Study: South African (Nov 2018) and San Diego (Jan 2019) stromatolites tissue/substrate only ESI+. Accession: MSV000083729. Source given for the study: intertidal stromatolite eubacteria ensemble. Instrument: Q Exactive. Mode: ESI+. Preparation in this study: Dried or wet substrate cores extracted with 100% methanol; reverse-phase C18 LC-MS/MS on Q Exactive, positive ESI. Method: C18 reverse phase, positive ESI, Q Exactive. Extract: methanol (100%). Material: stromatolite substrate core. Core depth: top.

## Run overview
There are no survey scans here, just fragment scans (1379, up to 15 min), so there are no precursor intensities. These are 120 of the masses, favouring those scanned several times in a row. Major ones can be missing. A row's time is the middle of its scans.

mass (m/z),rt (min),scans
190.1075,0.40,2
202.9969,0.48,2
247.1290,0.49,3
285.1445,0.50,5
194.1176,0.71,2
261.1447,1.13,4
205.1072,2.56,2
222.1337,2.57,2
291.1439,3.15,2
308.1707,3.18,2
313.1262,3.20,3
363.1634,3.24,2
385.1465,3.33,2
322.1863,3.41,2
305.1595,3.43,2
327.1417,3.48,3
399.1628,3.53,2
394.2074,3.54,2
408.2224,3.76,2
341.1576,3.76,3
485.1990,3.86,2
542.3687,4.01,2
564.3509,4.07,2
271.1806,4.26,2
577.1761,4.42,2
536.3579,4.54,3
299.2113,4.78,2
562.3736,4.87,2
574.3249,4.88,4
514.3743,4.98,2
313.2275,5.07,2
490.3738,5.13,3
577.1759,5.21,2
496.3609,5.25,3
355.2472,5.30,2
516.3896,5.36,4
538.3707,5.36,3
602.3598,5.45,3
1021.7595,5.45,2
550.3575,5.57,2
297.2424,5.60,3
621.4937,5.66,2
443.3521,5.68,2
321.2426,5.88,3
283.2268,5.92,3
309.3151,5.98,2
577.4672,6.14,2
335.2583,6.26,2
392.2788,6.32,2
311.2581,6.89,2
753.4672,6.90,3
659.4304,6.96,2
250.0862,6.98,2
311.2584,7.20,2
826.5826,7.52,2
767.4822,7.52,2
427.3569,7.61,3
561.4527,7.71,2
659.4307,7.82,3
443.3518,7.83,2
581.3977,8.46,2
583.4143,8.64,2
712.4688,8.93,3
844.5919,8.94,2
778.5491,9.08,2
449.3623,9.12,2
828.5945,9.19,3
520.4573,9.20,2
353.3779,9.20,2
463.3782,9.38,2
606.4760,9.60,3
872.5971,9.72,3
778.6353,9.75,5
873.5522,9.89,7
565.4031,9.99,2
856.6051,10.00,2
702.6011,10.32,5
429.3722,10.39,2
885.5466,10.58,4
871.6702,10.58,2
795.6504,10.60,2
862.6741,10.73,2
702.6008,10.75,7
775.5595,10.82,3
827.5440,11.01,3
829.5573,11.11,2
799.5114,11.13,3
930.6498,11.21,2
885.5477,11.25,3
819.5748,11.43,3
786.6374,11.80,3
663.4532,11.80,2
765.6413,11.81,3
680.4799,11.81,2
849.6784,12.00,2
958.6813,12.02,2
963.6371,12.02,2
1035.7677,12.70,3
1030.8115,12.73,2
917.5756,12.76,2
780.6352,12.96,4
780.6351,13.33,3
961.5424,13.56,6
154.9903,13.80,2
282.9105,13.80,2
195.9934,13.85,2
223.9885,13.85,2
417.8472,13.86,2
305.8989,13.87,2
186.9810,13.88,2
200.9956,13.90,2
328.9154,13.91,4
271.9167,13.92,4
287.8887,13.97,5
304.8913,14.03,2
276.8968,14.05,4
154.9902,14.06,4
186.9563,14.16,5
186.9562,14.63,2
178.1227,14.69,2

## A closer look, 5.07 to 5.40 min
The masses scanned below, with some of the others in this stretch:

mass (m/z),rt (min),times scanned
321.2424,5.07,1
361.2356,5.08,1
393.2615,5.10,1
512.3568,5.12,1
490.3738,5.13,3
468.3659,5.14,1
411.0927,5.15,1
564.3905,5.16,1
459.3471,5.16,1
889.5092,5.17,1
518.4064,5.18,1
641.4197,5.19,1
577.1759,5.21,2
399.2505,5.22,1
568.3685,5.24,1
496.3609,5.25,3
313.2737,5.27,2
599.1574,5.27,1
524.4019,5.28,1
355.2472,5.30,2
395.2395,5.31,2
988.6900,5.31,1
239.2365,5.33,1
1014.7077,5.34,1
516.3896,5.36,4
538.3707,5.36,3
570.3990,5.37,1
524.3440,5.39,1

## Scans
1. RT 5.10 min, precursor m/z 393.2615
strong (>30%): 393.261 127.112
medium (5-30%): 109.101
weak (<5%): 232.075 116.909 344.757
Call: Fragments with one fitting formula: 127.112 C8H15O+, 109.101 C8H13+. Formula candidates: C23H37O5+, score 0.11. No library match.

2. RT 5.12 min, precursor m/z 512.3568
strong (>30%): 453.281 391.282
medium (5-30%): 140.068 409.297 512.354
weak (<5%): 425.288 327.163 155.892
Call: Likely LDGCC 16:0, CCCCCCCCCCCCCCCC(=O)OCC(O)COC(OCC[N+](C)(C)C)C(=O)[O-] or a close isomer (C26H51NO7, [M+Na]+). Another ion of the same compound would help confirm this. Confidence 0.78.
Peak formulas, by exact mass:
  140.068: C5H11NNaO2+
  391.282: C22H40NaO4+
  409.297: C24H41O5+
  453.281: C23H42NaO7+ loss of C3H9N
  512.354: C26H51NNaO7+ precursor

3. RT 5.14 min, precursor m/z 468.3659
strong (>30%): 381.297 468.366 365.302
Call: Best ion formula, uncertain: C25H51NNaO5+. Confidence 0.71.
Peak formulas, by exact mass:
  365.302: C21H42NaO3+
  381.297: C21H42NaO4+ loss of C4H9NO
  468.366: C25H51NNaO5+ precursor

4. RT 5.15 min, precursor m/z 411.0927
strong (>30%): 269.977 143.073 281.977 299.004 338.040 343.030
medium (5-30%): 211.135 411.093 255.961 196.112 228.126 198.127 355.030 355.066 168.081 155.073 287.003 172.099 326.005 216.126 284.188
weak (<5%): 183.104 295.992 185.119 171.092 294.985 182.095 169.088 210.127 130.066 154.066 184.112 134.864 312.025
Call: Neutral losses: C4H8 to 355.030, C5H8 to 343.030. Formula candidates: C22H20ClN2O2S+, score 0.58. Top candidate: [M+H]+ of C22H19ClN2O2S. Under C22H20ClN2O2S+: peaks explained: 355.066 C19H16ClN2OS+, 355.030 C18H12ClN2O2S+, 343.030 C17H12ClN2O2S+, 338.040 C19H13ClNOS+, 326.005 C17H9ClNO2S+, 299.004 C15H8ClN2OS+, 287.003 C14H8ClN2OS+, 198.127 C14H16N+, 196.112 C14H14N+, 168.081 C12H10N+. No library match.

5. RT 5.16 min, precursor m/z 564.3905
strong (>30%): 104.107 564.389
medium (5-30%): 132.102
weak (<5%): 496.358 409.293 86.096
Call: Fragments with one fitting formula: 132.102 C6H14NO2+, 104.107 C5H14NO+. Often a marker: 104.107 (choline); isomers are possible. No confident formula. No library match.

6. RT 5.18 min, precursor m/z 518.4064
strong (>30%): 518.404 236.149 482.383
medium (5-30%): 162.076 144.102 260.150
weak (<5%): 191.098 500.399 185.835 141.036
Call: Neutral losses: 2 H2O to 482.383. Formula candidates: C28H56NO7+, score 0.88. Top candidate: [M+H]+ of C28H55NO7. Under C28H56NO7+: assigned product ions: 482.383 C28H52NO5+, 260.150 C12H22NO5+, 236.149 C10H22NO5+, 162.076 C6H12NO4+, 144.102 C7H14NO2+. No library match.

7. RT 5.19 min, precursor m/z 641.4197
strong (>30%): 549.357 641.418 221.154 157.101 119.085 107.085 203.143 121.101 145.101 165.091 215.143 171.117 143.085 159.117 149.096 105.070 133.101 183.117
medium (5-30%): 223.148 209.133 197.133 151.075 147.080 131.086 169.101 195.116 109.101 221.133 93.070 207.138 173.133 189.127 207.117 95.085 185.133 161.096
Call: Ion formula C42H57O5+; adduct and structure open. Confidence 0.95. Class: Prenol lipids.
Candidates for C42H58O6 [M+H-H2O]+, with the chance of each:
  Fucoxanthin, CC(=O)OC1CC(C)(C)C(=C=CC(C)=CC=CC(C)=CC=CC=C(C)C=CC=C(C)C(=O)CC23OC2(C)CC(O)CC3(C)C)C(C)(O)C1 0.23
  not listed 0.77
Peak formulas, by exact mass:
  93.070: C7H9+
  95.085: C7H11+
  105.070: C8H9+
  107.085: C8H11+
  109.101: C8H13+
  119.085: C9H11+
  121.101: C9H13+
  131.086: C10H11+
  133.101: C10H13+
  143.085: C11H11+
  145.101: C11H13+
  147.080: C10H11O+
  149.096: C10H13O+
  151.075: C9H11O2+
  157.101: C12H13+
  159.117: C12H15+
  161.096: C11H13O+
  165.091: C10H13O2+
  169.101: C13H13+
  171.117: C13H15+
  173.133: C13H17+
  183.117: C14H15+
  185.133: C14H17+
  189.127: C13H17O+
  195.116: C15H15+
  197.133: C15H17+
  203.143: C14H19O+
  207.117: C16H15+
  207.138: C13H19O2+
  209.133: C16H17+
  215.143: C15H19O+
  221.133: C17H17+
  221.154: C14H21O2+
  223.148: C17H19+
  549.357: C35H49O5+ loss of C7H8
  641.418: C42H57O5+ precursor

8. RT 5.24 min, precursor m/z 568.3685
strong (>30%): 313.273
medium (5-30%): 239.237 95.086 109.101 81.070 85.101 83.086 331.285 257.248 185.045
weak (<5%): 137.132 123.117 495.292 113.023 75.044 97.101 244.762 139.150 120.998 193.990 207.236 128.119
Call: Formula candidates: C27H54NO11+, score 0.67; C31H54NO6S+, score 0.15. Top candidate: [M+NH4]+ of C27H50O11. Under C27H54NO11+: assigned ions: 331.285 C19H39O4+, 313.273 C19H37O3+, 257.248 C16H33O2+, 239.237 C16H31O+, 185.045 C8H9O5+, 137.132 C10H17+, 123.117 C9H15+, 109.101 C8H13+, 95.086 C7H11+, 85.101 C6H13+, 83.086 C6H11+, 81.070 C6H9+. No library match.

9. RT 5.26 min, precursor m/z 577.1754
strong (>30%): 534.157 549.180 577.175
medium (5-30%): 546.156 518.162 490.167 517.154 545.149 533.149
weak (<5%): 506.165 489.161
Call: Neutral losses: CO to 549.180. Formula candidates: C24H33O16+, score 0.89. Top candidate: [M+H]+ of C24H32O16. Under C24H33O16+: peaks explained: 549.180 C23H33O15+, 545.149 C23H29O15+, 533.149 C22H29O15+, 517.154 C22H29O14+. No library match.

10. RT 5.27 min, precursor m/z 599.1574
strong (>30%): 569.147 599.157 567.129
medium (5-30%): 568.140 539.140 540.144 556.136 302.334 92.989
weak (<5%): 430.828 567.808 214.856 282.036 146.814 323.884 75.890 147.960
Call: Neutral losses: CH2O to 569.147, CH4O to 567.129. Formula candidates: C28H34NaO9P2+, score 0.11. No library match.

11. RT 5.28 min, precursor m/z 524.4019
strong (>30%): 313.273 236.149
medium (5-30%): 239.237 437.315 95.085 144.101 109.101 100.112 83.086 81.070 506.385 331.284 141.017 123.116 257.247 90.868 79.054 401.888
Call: Fragments with one fitting formula: 123.116 C9H15+, 109.101 C8H13+, 100.112 C6H14N+, 95.085 C7H11+, 83.086 C6H11+, 81.070 C6H9+, 79.054 C6H7+. No confident formula. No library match.

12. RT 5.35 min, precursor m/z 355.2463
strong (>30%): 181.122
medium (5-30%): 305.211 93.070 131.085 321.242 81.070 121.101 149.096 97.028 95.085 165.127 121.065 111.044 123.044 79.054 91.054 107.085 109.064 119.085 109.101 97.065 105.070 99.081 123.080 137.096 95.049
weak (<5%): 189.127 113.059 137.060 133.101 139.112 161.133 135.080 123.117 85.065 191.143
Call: C20H35O5+; most likely C20H34O5 as [M+H]+. No structure assigned. Confidence 0.80.
Peak formulas, by exact mass:
  79.054: C6H7+
  81.070: C6H9+
  91.054: C7H7+
  93.070: C7H9+
  95.049: C6H7O+
  95.085: C7H11+
  97.028: C5H5O2+
  97.065: C6H9O+
  99.081: C6H11O+
  105.070: C8H9+
  107.085: C8H11+
  109.064: C7H9O+
  109.101: C8H13+
  111.044: C6H7O2+
  113.059: C6H9O2+
  119.085: C9H11+
  121.065: C8H9O+
  121.101: C9H13+
  123.044: C7H7O2+
  123.080: C8H11O+
  131.085: C10H11+
  133.101: C10H13+
  135.080: C9H11O+
  137.060: C8H9O2+
  137.096: C9H13O+
  139.112: C9H15O+
  149.096: C10H13O+
  161.133: C12H17+
  165.127: C11H17O+
  181.122: C11H17O2+
  189.127: C13H17O+
  305.211: C19H29O3+

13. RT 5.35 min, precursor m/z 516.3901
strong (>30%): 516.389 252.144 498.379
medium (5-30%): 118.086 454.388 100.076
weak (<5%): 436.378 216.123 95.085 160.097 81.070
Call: Tentatively LDGCC 18:1, CCCCCCCCC=CCCCCCCCC(=O)OCC(O)COC(OCC[N+](C)(C)C)C(=O)[O-] or a related isomer (C28H53NO7, [M+H]+). Confidence 0.70.
Candidates for C28H53NO7 [M+H]+, with the chance of each:
  LDGCC 18:1, CCCCCCCCC=CCCCCCCCC(=O)OCC(O)COC(OCC[N+](C)(C)C)C(=O)[O-] 0.28
  not listed 0.72
Peak formulas, by exact mass:
  100.076: C5H10NO+
  118.086: C5H12NO2+
  216.123: C10H18NO4+
  252.144: C10H22NO6+
  436.378: C27H50NO3+ loss of CH4O4
  454.388: C27H52NO4+ loss of CH2O3
  498.379: C28H52NO6+ loss of H2O
  516.389: C28H54NO7+ precursor

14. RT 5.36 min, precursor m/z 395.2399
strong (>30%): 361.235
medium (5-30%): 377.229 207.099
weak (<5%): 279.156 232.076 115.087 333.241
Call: Neutral losses: H2O to 377.229. Formula candidates: C20H36NaO6+, score 0.77. Top candidate: [M+Na]+ of C20H36O6. Under C20H36NaO6+: assigned ions: 377.229 C20H34NaO5+, 207.099 C10H16NaO3+. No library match.

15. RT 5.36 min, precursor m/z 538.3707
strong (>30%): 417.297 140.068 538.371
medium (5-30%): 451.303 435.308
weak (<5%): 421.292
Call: Appears at about the same time as scan 13, and the two masses fit one molecule, C28H53NO7, as [M+H]+ there and [M+Na]+ here. So this ion is probably C28H53NNaO7+.
Peak formulas, by exact mass:
  140.068: C5H11NNaO2+
  417.297: C24H42NaO4+
  435.308: C24H44NaO5+
  451.303: C24H44NaO6+ loss of C4H9NO
  538.371: C28H53NNaO7+ precursor

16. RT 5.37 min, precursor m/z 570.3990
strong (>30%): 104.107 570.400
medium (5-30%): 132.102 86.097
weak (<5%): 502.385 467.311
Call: Fragments with one fitting formula: 132.102 C6H14NO2+, 104.107 C5H14NO+, 86.097 C5H12N+. Often a marker: 104.107 (choline); isomers are possible. No confident formula. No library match.

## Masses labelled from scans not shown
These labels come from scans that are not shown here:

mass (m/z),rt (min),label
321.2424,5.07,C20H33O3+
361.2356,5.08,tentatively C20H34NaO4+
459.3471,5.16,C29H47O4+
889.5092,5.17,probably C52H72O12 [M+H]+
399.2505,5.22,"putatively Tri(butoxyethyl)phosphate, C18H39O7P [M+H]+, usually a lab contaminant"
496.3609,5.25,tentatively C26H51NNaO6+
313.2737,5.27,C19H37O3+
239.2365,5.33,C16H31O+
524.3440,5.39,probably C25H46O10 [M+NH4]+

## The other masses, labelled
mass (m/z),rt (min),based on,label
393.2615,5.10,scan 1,no label
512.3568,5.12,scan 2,"likely LDGCC 16:0 or an isomer, C26H51NO7 [M+Na]+"
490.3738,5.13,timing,probably [M+H]+ of the molecule that gives 512.3568 (likely LDGCC 16:0 or an isomer)
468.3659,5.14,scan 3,tentatively C25H51NNaO5+
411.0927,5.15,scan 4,no label
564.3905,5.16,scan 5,no label
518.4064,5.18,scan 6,no label
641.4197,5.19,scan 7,C42H57O5+
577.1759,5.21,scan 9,no label
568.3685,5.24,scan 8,no label
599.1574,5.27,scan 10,no label
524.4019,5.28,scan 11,no label
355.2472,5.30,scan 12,probably C20H34O5 [M+H]+
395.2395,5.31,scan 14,no label
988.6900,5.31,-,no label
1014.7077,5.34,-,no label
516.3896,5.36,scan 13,"tentatively LDGCC 18:1 or an isomer, C28H53NO7 [M+H]+"
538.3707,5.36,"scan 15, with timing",probably [M+Na]+ of the molecule that gives 516.3896 (tentatively LDGCC 18:1 or an isomer)
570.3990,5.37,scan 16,no label

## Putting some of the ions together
- At 5.12 min, 2 masses probably come from one molecule, likely LDGCC 16:0 or an isomer (C26H51NO7): 512.3568 [M+Na]+ and 490.3738 [M+H]+.
- At 5.36 min, 2 masses probably come from one molecule, tentatively LDGCC 18:1 or an isomer (C28H53NO7): 516.3896 [M+H]+ and 538.3707 [M+Na]+.